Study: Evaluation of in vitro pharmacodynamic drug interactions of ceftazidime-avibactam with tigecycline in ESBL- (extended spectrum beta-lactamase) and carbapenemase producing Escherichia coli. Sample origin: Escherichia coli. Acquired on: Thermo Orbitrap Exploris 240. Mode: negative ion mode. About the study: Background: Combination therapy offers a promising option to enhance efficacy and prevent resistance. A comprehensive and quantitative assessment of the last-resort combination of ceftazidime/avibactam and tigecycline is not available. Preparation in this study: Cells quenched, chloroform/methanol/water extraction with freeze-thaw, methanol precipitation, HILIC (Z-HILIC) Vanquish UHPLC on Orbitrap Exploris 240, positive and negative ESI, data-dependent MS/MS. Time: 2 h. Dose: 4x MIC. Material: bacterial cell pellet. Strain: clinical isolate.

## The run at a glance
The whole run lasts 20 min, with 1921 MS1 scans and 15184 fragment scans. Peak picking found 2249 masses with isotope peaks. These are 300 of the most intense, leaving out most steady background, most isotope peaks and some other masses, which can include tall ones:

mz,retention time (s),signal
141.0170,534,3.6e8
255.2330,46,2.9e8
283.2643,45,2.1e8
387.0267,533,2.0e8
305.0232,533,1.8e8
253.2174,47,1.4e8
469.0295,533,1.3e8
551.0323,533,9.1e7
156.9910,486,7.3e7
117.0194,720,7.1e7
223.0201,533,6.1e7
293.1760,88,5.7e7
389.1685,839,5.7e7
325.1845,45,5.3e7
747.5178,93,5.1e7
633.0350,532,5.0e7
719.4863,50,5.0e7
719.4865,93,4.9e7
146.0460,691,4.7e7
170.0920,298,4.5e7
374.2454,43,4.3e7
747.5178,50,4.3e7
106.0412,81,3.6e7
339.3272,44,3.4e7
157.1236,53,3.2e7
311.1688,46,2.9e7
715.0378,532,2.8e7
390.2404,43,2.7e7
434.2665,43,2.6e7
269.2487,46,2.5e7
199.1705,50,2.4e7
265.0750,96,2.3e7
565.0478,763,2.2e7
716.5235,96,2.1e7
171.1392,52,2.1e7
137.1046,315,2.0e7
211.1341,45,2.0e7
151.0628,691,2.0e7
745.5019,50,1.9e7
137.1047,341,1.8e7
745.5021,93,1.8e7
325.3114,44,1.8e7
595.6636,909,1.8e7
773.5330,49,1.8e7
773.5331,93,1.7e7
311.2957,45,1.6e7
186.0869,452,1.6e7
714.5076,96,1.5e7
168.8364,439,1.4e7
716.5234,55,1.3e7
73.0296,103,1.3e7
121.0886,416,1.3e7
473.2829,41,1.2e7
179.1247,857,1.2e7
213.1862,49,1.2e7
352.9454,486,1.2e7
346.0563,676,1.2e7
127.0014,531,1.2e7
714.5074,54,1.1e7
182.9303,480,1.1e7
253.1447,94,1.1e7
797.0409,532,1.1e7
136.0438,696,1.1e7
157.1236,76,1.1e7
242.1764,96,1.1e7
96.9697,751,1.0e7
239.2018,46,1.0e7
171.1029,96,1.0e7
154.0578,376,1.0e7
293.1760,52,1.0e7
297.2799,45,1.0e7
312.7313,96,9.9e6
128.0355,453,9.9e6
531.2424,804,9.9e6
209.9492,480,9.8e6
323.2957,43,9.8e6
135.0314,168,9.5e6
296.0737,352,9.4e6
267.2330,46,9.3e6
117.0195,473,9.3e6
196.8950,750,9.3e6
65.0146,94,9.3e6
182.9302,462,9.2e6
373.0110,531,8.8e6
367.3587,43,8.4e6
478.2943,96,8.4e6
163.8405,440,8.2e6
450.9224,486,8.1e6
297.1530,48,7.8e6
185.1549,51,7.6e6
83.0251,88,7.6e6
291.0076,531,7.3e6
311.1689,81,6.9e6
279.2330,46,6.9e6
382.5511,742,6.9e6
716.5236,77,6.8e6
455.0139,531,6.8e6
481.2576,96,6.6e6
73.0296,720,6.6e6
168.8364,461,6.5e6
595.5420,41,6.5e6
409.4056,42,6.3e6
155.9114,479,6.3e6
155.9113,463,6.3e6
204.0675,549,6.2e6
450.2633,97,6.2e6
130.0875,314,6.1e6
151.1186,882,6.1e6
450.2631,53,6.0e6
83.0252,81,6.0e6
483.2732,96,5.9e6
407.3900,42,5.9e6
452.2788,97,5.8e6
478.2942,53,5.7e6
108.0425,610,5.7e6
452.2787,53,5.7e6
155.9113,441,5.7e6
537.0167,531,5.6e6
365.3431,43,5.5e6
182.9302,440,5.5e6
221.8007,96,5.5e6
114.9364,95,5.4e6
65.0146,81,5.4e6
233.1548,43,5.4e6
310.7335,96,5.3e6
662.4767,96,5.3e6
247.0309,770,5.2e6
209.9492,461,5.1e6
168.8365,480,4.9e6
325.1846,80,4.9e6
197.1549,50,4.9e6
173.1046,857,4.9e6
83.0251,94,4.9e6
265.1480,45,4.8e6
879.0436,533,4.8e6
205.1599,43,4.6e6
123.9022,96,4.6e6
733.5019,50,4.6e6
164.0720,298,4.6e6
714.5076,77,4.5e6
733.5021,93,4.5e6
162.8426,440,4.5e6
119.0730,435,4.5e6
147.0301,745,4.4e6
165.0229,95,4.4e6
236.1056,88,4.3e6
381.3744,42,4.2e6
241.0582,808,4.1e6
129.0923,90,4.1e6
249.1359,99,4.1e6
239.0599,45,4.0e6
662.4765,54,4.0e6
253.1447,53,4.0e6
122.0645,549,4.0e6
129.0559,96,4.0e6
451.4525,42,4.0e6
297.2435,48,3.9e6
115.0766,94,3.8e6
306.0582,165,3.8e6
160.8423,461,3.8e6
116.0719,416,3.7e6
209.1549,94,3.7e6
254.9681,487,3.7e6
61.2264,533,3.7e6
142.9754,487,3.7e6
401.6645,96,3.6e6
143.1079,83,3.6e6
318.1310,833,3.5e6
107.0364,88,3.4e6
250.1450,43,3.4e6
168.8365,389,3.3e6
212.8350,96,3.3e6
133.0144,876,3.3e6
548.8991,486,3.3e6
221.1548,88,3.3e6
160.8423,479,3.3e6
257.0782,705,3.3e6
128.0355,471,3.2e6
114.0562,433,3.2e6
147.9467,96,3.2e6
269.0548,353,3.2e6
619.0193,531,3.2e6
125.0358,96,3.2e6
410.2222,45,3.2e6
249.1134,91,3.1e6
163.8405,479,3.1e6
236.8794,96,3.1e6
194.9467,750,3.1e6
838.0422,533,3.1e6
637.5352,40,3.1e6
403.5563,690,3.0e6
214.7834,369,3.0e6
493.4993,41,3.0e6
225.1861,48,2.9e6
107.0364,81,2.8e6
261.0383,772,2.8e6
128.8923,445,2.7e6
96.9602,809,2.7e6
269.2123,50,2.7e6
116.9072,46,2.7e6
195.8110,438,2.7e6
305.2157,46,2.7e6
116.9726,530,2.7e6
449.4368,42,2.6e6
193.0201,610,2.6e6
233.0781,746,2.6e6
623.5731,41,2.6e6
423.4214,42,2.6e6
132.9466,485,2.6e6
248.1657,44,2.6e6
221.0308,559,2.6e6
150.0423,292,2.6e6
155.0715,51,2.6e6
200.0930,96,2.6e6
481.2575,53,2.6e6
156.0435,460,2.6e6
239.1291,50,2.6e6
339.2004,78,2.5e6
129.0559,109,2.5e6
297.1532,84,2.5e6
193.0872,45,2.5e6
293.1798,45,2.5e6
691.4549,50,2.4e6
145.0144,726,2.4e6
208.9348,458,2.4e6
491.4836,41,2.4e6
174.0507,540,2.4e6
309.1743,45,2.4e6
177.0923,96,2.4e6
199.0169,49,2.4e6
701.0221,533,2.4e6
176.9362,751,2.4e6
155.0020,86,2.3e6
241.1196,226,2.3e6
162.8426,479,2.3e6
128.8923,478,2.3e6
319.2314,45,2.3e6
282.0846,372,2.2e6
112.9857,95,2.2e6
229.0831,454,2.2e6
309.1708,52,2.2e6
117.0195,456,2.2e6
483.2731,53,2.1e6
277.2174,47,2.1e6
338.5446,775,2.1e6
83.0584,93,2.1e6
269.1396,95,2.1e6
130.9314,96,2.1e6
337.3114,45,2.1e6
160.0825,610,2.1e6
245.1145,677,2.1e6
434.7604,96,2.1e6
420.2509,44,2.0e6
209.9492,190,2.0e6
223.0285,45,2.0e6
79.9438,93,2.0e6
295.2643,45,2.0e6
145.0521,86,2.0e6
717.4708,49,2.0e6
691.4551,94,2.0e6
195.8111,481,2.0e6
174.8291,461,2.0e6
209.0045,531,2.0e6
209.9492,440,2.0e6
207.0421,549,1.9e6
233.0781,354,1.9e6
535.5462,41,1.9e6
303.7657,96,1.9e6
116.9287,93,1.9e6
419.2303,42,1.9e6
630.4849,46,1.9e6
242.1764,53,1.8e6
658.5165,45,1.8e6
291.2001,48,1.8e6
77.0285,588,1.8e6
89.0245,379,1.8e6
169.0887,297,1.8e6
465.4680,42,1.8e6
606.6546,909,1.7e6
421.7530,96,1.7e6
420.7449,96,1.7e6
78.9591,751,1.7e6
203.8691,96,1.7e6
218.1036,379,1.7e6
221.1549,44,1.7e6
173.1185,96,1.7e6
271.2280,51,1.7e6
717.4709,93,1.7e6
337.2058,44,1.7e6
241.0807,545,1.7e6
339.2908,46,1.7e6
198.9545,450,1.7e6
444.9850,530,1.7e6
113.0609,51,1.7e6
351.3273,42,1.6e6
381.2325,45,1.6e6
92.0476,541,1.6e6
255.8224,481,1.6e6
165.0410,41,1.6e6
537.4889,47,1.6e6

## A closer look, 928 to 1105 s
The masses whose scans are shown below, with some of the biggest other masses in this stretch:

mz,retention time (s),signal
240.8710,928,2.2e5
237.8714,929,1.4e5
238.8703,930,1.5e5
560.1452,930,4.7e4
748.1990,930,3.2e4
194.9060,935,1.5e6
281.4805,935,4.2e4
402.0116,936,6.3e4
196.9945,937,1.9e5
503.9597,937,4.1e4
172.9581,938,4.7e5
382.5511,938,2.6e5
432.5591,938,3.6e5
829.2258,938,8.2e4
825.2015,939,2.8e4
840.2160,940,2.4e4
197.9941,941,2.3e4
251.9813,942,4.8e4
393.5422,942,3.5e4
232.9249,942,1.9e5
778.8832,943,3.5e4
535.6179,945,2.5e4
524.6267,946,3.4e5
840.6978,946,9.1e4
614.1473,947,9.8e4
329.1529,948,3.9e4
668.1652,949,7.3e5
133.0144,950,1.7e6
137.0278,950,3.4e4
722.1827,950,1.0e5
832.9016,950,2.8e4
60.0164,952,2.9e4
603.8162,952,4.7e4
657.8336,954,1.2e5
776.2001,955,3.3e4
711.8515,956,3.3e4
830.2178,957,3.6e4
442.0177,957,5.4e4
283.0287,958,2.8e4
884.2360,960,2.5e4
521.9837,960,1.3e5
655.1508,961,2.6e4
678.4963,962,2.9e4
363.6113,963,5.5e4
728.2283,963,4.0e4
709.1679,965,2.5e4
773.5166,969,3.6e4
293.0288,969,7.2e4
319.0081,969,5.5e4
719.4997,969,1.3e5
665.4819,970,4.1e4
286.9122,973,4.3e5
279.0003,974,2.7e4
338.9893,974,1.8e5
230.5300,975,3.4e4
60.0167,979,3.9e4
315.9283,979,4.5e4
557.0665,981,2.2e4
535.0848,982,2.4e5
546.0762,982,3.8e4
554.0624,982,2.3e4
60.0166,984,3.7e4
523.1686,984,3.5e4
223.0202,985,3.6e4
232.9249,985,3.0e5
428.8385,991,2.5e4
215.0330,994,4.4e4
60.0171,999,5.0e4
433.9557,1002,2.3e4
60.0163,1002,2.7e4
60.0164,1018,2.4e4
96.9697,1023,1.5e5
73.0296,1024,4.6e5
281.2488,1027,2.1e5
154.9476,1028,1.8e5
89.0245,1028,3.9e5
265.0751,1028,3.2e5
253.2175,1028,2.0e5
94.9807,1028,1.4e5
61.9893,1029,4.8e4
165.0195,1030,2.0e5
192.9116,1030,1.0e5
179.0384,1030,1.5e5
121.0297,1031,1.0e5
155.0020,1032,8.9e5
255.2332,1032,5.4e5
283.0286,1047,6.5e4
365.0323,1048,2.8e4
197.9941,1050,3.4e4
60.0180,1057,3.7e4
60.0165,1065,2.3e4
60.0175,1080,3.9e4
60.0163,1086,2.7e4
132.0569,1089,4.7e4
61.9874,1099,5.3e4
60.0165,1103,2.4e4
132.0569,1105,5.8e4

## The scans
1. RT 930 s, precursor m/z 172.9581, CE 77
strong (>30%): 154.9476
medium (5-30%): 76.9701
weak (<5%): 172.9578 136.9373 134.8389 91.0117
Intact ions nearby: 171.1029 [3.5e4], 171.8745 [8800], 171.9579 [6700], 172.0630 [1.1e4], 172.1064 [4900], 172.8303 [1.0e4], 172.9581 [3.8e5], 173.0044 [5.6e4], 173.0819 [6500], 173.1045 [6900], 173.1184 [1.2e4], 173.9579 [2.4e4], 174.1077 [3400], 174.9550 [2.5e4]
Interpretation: Best ion formula, uncertain: C2H5O5S2-. This scan alone may not settle the call. Estimated probability 0.87.
Peak assignments:
- 76.9701 CHO2S- loss of CH4O3S
- 136.9373 C2HO3S2- loss of 2 H2O
- 154.9476 C2H3O4S2- loss of H2O
- 172.9578 C2H5O5S2- (precursor)

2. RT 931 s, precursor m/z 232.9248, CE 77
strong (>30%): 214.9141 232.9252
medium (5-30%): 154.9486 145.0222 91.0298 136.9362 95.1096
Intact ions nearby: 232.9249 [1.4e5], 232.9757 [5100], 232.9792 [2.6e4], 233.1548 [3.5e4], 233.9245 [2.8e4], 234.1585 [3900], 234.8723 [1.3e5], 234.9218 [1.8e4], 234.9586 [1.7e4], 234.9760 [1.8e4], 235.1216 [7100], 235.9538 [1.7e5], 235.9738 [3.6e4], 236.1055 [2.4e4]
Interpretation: Likely inorganic or metal-containing ion. Estimated probability 0.80.

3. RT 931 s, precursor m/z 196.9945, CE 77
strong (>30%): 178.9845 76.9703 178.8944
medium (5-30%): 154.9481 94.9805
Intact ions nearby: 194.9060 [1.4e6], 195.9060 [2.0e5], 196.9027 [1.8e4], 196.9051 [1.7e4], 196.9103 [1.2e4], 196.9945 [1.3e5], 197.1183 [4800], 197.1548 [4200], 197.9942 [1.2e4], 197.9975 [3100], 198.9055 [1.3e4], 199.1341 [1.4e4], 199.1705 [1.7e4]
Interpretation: Likely inorganic or metal-containing ion. Estimated probability 0.80.

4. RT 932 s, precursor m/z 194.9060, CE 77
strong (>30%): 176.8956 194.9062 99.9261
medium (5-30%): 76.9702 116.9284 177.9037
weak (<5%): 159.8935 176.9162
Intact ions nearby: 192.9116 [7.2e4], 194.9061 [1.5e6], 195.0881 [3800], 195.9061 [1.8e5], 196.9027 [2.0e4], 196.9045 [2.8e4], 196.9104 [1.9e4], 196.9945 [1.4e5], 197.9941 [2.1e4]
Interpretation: Likely inorganic or metal-containing ion. Estimated probability 0.80.

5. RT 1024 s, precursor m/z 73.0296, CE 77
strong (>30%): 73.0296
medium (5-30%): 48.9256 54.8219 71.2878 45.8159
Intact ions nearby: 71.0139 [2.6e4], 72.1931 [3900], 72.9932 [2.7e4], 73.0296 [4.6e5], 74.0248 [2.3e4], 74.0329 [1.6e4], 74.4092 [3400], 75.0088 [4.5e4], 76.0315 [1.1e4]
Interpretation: Best ion formula, uncertain: C3H5O2-. This scan alone may not settle the call.

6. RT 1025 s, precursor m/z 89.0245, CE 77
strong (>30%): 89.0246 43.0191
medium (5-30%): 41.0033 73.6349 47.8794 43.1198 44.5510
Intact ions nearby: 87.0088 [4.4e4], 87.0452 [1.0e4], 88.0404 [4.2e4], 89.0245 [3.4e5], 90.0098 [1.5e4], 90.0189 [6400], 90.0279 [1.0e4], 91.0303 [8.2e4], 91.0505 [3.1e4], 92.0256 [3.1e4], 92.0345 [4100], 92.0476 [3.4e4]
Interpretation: Composition C3H5O3-; not identified further. Estimated probability 1.00.
Peak assignments:
- 41.0033 C2HO- loss of CH4O2
- 43.0191 C2H3O- loss of CH2O2
- 89.0246 C3H5O3- (precursor)

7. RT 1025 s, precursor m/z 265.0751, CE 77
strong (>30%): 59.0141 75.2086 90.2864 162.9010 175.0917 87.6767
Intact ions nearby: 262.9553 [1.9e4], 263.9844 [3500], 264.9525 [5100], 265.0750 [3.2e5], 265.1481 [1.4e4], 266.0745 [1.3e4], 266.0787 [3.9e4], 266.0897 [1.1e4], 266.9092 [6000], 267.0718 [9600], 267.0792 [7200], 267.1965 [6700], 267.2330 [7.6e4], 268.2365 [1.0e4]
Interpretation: Best ion formula, uncertain: C10H17O6S-. This scan alone may not settle the call. Much of the strong signal is not assigned to this ion.

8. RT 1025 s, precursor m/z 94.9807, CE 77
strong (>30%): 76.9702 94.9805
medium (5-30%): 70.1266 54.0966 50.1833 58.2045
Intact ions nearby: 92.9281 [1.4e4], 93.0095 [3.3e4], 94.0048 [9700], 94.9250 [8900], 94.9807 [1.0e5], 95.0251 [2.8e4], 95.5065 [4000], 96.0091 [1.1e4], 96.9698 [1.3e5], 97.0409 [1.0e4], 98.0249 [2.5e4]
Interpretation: CH3O3S-; most likely CH4O3S as [M-H]-. No structure assigned. This scan alone may not settle the call. Estimated probability 0.78.
Peak assignments:
- 76.9702 CHO2S- loss of H2O
- 94.9805 CH3O3S- (precursor)
Chance of each structure for CH4O3S [M-H]-:
- Methanesulfonic acid, CS(=O)(=O)O 0.29
- C=S(=O)(O)O 0.05
- hydroxymethanesulfinic acid, O=S(O)CO 0.03
- none of these 0.63

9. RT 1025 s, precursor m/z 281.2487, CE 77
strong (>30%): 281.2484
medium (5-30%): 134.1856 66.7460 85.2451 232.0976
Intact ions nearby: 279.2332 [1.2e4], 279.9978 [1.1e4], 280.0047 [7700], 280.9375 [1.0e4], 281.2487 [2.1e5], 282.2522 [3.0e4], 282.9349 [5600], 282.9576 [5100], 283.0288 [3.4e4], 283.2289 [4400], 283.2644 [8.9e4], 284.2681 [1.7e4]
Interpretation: Composition C18H33O2-; not identified further. This scan alone may not settle the call.

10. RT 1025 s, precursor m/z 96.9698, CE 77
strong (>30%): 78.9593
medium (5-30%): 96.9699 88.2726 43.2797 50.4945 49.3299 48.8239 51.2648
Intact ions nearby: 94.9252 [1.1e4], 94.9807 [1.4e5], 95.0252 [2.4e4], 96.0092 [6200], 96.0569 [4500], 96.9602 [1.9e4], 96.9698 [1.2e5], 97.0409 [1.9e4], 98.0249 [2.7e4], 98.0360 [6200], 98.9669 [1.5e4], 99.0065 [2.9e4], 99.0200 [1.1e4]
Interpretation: Best ion formula, uncertain: CH2ClO3-. This scan alone may not settle the call. Estimated probability 0.88.
Peak assignments:
- 78.9593 CClO2- loss of H2O
- 96.9699 CH2ClO3- (precursor)
Chance of each structure for CH3ClO3 [M-H]-:
- chloromethanetriol, OC(O)(O)Cl 0.22
- none of these 0.78

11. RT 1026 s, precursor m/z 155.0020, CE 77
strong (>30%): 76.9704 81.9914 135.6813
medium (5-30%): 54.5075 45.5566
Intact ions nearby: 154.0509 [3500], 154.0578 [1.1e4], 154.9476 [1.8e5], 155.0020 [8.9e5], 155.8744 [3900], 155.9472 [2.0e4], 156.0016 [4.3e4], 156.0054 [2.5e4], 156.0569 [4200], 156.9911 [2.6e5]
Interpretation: Best ion formula, uncertain: C3H7O5S-. This scan alone may not settle the call. Estimated probability 0.88.
Peak assignments:
- 76.9704 CHO2S- loss of C2H6O3
Chance of each structure for C3H8O5S [M-H]-:
- methyl 2,2-dihydroxyethanesulfonate, COS(=O)(=O)CC(O)O 0.10
- none of these 0.90

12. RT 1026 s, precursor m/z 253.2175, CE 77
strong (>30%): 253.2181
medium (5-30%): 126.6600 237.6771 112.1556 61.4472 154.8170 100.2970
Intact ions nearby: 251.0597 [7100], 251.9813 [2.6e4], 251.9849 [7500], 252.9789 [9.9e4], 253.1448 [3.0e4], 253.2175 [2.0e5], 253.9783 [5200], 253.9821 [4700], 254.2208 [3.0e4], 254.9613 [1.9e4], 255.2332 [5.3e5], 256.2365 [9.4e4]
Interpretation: Composition C16H29O2-; not identified further. This scan alone may not settle the call.

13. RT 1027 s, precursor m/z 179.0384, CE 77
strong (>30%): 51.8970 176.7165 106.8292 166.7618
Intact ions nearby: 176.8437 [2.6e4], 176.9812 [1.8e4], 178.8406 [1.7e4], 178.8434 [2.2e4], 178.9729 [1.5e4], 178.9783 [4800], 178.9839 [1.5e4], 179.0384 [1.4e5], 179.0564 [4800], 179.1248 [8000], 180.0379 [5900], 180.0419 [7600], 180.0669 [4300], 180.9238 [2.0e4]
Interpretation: Best ion formula, uncertain: C6H11O4S-. This scan alone may not settle the call. Much of the strong signal is not assigned to this ion.

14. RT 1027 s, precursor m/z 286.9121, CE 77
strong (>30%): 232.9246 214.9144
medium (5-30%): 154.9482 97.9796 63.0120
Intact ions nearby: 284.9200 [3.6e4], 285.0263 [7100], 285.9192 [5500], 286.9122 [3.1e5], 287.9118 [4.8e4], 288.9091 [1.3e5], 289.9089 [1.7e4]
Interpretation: Likely inorganic or metal-containing ion. This scan alone may not settle the call. Estimated probability 0.78.

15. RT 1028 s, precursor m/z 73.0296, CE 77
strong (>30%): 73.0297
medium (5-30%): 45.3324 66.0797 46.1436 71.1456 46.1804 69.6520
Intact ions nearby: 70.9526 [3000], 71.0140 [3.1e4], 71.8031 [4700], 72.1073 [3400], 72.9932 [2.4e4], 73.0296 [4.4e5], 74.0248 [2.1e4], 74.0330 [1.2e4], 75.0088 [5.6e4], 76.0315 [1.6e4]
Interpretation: Composition C3H5O2-; not identified further. This scan alone may not settle the call.

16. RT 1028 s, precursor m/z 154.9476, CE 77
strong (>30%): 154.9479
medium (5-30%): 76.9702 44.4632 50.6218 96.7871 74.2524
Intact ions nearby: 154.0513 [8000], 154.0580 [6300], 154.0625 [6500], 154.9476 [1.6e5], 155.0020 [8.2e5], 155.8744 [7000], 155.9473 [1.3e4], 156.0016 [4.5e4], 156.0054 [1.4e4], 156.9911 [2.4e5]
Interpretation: Composition C2H3O4S2-; not identified further. This scan alone may not settle the call. The spectrum may be mixed.

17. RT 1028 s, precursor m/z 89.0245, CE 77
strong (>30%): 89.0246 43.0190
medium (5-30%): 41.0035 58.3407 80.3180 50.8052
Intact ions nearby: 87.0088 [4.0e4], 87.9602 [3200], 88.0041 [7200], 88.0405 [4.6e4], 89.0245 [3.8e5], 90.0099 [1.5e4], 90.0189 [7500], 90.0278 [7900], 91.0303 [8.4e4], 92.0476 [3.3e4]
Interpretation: Composition C3H5O3-; not identified further. Estimated probability 1.00.
Peak assignments:
- 41.0035 C2HO- loss of CH4O2
- 43.0190 C2H3O- loss of CH2O2
- 89.0246 C3H5O3- (precursor)

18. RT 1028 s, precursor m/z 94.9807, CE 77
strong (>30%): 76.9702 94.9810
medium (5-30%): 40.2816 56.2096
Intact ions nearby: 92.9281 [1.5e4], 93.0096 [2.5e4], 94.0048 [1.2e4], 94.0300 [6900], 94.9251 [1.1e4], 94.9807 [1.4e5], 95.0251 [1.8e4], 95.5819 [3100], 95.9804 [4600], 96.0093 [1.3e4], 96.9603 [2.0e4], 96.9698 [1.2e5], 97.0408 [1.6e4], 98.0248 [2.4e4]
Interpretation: CH3O3S-; most likely CH4O3S as [M-H]-. No structure assigned. This scan alone may not settle the call. Estimated probability 0.71.
Peak assignments:
- 76.9702 CHO2S- loss of H2O
- 94.9810 CH3O3S- (precursor)
Chance of each structure for CH4O3S [M-H]-:
- Methanesulfonic acid, CS(=O)(=O)O 0.26
- C=S(=O)(O)O 0.03
- none of these 0.71

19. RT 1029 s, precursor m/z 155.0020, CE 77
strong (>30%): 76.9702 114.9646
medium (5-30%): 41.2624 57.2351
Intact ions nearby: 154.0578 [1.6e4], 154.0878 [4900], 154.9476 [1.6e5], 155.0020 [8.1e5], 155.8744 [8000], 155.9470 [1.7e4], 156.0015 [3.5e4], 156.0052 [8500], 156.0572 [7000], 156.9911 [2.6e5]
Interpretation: Composition C3H7O5S-; not identified further. This scan alone may not settle the call. Estimated probability 0.91.
Peak assignments:
- 76.9702 CHO2S- loss of C2H6O3
Chance of each structure for C3H8O5S [M-H]-:
- methyl 2,2-dihydroxyethanesulfonate, COS(=O)(=O)CC(O)O 0.12
- none of these 0.88

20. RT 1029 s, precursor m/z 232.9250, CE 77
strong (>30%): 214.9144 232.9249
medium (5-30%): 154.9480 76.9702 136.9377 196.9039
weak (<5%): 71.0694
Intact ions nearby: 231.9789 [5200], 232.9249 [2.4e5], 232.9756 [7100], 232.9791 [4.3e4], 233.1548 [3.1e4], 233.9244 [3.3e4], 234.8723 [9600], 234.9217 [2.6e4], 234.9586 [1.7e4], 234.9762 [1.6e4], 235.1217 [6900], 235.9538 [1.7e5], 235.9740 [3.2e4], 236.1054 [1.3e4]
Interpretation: Likely inorganic or metal-containing ion. Estimated probability 0.80.

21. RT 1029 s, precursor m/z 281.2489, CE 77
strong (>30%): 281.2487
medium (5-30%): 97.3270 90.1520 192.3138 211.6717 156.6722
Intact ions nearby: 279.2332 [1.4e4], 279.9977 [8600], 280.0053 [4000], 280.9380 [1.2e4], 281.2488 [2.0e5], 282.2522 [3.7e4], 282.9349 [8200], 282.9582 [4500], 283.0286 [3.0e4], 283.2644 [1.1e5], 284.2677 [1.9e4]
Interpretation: Composition C18H33O2-; not identified further. This scan alone may not settle the call.

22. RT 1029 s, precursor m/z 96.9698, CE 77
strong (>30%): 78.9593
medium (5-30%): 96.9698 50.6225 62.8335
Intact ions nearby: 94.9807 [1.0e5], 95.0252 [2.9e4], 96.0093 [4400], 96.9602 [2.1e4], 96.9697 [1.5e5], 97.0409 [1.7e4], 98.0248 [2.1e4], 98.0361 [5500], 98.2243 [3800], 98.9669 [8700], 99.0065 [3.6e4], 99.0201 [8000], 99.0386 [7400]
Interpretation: Best ion formula, uncertain: CH2ClO3-. This scan alone may not settle the call. Estimated probability 0.88.
Peak assignments:
- 78.9593 CClO2- loss of H2O
- 96.9698 CH2ClO3- (precursor)
Chance of each structure for CH3ClO3 [M-H]-:
- chloromethanetriol, OC(O)(O)Cl 0.22
- none of these 0.78

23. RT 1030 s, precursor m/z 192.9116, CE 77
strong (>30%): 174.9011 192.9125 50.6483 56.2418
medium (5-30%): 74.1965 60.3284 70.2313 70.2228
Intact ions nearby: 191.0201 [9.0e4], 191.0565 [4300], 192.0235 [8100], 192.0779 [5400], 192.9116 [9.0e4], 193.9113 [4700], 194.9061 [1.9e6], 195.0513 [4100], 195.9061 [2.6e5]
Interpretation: Likely inorganic or metal-containing ion. This scan alone may not settle the call. Estimated probability 0.78.

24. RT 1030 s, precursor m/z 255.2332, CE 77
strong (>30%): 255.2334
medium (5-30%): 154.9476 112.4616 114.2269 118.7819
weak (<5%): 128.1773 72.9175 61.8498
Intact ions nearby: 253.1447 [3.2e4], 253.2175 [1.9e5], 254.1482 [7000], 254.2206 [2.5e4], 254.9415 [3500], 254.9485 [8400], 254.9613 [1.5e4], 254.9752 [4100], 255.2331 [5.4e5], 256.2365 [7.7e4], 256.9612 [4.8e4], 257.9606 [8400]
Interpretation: Composition C16H31O2-; not identified further. This scan alone may not settle the call.

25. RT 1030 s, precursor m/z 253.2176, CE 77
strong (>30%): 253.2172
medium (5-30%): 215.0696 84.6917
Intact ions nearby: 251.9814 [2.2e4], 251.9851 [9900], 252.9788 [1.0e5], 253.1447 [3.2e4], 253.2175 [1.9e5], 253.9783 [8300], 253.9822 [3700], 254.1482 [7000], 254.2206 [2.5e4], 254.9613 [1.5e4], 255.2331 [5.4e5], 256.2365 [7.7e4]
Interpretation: Composition C16H29O2-; not identified further. This scan alone may not settle the call.

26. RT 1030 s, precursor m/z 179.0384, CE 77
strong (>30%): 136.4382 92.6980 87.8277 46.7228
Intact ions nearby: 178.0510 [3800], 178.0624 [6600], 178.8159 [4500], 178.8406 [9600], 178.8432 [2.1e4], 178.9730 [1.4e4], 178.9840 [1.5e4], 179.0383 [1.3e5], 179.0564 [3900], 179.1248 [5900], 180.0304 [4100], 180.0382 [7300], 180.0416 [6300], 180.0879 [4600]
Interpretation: Best ion formula, uncertain: C6H11O4S-. This scan alone may not settle the call. Much of the strong signal is not assigned to this ion.

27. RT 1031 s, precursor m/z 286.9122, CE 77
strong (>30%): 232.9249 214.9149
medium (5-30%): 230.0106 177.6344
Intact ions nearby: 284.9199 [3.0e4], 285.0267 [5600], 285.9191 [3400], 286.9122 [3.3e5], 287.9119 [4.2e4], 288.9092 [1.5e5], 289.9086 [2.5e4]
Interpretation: Likely inorganic or metal-containing ion. This scan alone may not settle the call. Estimated probability 0.78.

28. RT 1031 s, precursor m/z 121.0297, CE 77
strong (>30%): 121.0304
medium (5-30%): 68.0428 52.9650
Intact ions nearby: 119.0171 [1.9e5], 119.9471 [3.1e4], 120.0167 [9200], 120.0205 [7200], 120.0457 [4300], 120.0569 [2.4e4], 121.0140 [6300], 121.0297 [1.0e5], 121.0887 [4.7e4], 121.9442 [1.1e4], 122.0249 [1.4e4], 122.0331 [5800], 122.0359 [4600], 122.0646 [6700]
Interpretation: Composition C7H5O2-; not identified further. This scan alone may not settle the call.

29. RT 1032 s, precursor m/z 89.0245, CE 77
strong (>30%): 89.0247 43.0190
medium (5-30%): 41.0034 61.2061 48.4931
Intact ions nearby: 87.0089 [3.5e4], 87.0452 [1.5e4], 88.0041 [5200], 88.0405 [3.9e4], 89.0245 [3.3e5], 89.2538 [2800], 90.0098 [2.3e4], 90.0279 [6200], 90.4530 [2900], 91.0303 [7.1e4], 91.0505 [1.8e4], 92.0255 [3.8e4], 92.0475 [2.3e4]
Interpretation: Composition C3H5O3-; not identified further. Estimated probability 1.00.
Peak assignments:
- 41.0034 C2HO- loss of CH4O2
- 43.0190 C2H3O- loss of CH2O2
- 89.0247 C3H5O3- (precursor)

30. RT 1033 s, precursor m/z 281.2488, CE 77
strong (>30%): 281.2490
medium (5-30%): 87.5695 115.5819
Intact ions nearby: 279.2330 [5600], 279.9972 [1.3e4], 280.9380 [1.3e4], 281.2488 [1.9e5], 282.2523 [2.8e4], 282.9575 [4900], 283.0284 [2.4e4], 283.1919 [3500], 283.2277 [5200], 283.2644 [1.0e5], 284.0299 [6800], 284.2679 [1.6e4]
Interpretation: Composition C18H33O2-; not identified further. This scan alone may not settle the call.

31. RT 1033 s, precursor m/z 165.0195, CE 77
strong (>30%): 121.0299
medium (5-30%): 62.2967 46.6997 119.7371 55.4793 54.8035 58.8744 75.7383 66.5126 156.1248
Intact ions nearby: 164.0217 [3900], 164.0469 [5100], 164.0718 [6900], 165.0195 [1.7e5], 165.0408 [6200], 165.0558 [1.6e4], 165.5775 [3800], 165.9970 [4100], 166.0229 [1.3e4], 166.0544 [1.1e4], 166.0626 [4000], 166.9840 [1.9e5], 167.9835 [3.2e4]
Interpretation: Composition C8H5O4-; not identified further. This scan alone may not settle the call. Much of the strong signal is not assigned to this ion.

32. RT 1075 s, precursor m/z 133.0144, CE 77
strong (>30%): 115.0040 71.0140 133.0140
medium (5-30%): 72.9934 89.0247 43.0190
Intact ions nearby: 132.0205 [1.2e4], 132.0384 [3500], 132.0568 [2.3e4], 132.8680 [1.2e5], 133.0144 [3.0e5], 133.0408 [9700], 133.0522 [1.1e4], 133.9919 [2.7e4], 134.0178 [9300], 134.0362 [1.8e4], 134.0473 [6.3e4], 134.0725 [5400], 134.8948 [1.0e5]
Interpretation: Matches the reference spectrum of Malic acid. Formula C4H6O5, ion [M-H]-, structure O=C(O)CC(O)C(=O)O.
Peak assignments:
- 43.0190 C2H3O- loss of C2H2O4
- 71.0140 C3H3O2- loss of CH2O3
- 72.9934 C2HO3- loss of C2H4O2
- 89.0247 C3H5O3- loss of CO2
- 115.0040 C4H3O4- loss of H2O
- 133.0140 C4H5O5- (precursor)

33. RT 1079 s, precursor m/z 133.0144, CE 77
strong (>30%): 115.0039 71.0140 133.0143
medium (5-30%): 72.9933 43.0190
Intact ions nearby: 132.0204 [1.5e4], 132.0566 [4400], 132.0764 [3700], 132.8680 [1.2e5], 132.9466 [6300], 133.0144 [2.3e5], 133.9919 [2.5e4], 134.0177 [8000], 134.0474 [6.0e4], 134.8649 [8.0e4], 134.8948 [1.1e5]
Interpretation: Composition C4H5O5-; not identified further. Estimated probability 1.00.
Peak assignments:
- 43.0190 C2H3O- loss of C2H2O4
- 71.0140 C3H3O2- loss of CH2O3
- 72.9933 C2HO3- loss of C2H4O2
- 115.0039 C4H3O4- loss of H2O
- 133.0143 C4H5O5- (precursor)

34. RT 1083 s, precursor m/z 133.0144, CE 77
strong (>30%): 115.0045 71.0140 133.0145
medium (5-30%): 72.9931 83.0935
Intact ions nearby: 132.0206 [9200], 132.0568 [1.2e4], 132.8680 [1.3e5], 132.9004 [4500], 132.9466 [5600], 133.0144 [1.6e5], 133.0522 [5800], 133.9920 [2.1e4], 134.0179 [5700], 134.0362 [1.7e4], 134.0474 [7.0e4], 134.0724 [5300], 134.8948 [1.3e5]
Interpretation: Composition C4H5O5-; not identified further. Estimated probability 1.00.
Peak assignments:
- 71.0140 C3H3O2- loss of CH2O3
- 72.9931 C2HO3- loss of C2H4O2
- 115.0045 C4H3O4- loss of H2O
- 133.0145 C4H5O5- (precursor)

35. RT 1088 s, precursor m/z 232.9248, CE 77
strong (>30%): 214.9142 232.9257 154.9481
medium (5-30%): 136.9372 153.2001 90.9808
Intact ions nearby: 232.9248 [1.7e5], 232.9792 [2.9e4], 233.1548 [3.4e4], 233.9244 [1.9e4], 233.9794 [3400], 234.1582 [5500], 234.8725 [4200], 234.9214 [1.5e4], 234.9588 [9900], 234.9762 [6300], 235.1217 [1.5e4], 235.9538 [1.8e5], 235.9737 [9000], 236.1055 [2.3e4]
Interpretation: Likely inorganic or metal-containing ion. Estimated probability 0.80.

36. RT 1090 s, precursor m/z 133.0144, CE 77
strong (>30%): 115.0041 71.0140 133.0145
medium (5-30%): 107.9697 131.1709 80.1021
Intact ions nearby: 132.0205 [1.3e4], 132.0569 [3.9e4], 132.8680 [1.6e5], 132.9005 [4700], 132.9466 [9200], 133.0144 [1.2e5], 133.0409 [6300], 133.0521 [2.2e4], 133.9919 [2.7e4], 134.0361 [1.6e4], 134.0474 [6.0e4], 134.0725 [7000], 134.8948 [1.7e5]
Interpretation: Composition C4H5O5-; not identified further. Estimated probability 1.00.
Peak assignments:
- 71.0140 C3H3O2- loss of CH2O3
- 115.0041 C4H3O4- loss of H2O
- 133.0145 C4H5O5- (precursor)

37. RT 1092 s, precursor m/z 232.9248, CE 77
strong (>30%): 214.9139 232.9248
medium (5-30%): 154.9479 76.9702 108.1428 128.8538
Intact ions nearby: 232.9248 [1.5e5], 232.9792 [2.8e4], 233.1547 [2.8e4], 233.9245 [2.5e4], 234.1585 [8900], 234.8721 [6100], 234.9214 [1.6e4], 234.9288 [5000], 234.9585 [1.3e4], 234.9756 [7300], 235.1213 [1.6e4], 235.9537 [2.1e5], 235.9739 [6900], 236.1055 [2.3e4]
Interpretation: Likely inorganic or metal-containing ion. Estimated probability 0.65.

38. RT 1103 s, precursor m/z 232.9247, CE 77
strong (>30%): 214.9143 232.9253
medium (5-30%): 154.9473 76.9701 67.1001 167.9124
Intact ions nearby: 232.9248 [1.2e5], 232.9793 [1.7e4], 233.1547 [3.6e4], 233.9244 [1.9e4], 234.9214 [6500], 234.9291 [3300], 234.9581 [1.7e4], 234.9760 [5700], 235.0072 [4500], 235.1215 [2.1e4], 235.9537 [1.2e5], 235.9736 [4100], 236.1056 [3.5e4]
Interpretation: Likely inorganic or metal-containing ion. Estimated probability 0.65.

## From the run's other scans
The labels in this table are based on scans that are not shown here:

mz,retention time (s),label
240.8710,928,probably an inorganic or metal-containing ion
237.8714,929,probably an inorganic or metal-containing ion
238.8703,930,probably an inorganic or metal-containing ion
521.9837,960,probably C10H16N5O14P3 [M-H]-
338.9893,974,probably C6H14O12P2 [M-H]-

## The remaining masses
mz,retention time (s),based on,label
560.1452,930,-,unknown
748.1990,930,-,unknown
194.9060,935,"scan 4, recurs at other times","probably an inorganic or metal-containing ion (perhaps background, or a peak's tail)"
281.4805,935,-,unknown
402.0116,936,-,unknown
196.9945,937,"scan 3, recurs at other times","probably an inorganic or metal-containing ion (perhaps background, or a peak's tail)"
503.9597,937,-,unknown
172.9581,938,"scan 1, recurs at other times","tentatively C2H5O5S2- (perhaps background, or a peak's tail)"
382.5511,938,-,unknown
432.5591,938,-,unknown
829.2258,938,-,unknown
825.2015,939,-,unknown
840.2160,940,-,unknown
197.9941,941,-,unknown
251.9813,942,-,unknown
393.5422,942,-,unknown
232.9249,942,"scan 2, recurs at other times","probably an inorganic or metal-containing ion (perhaps background, or a peak's tail)"
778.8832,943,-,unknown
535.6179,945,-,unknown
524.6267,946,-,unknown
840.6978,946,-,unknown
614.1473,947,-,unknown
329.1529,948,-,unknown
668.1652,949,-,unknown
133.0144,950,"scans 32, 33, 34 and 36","putatively Malic acid, C4H6O5 [M-H]-"
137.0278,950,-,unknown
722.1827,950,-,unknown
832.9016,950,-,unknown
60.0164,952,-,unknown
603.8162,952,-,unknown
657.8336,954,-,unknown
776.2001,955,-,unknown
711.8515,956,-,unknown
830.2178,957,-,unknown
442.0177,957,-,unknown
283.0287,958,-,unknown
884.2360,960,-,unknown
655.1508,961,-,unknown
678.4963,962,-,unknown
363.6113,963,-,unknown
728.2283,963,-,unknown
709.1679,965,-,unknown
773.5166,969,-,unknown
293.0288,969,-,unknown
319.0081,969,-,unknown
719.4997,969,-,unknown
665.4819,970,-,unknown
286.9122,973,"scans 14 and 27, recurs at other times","probably an inorganic or metal-containing ion (perhaps background, or a peak's tail)"
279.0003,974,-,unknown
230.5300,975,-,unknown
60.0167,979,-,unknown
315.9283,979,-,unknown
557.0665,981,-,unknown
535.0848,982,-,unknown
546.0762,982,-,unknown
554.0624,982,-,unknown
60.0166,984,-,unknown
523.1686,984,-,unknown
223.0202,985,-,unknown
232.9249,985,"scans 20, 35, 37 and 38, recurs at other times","probably an inorganic or metal-containing ion (perhaps background, or a peak's tail)"
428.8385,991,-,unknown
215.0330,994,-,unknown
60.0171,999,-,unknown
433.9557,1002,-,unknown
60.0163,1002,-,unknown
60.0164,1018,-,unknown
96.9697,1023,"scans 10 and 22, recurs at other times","tentatively CH2ClO3- (perhaps background, or a peak's tail)"
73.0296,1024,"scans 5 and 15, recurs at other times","tentatively C3H5O2- (perhaps background, or a peak's tail)"
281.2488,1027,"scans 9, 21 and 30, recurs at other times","probably C18H33O2- (perhaps background, or a peak's tail)"
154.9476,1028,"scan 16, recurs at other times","probably C2H3O4S2- (the spectrum may be mixed) (perhaps background, or a peak's tail)"
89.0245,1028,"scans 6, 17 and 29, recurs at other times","C3H5O3- (perhaps background, or a peak's tail)"
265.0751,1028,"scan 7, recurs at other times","tentatively C10H17O6S- (the spectrum may be mixed) (perhaps background, or a peak's tail)"
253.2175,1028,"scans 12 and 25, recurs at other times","probably C16H29O2- (perhaps background, or a peak's tail)"
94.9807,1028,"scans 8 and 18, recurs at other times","probably CH4O3S [M-H]- (perhaps background, or a peak's tail)"
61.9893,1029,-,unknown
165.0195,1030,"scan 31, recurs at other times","probably C8H5O4- (the spectrum may be mixed) (perhaps background, or a peak's tail)"
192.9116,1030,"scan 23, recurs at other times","probably an inorganic or metal-containing ion (perhaps background, or a peak's tail)"
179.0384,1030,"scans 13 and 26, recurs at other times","tentatively C6H11O4S- (the spectrum may be mixed) (perhaps background, or a peak's tail)"
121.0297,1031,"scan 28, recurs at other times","probably C7H5O2- (perhaps background, or a peak's tail)"
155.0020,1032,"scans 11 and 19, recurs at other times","tentatively C3H7O5S- (perhaps background, or a peak's tail)"
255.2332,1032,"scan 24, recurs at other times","probably C16H31O2- (perhaps background, or a peak's tail)"
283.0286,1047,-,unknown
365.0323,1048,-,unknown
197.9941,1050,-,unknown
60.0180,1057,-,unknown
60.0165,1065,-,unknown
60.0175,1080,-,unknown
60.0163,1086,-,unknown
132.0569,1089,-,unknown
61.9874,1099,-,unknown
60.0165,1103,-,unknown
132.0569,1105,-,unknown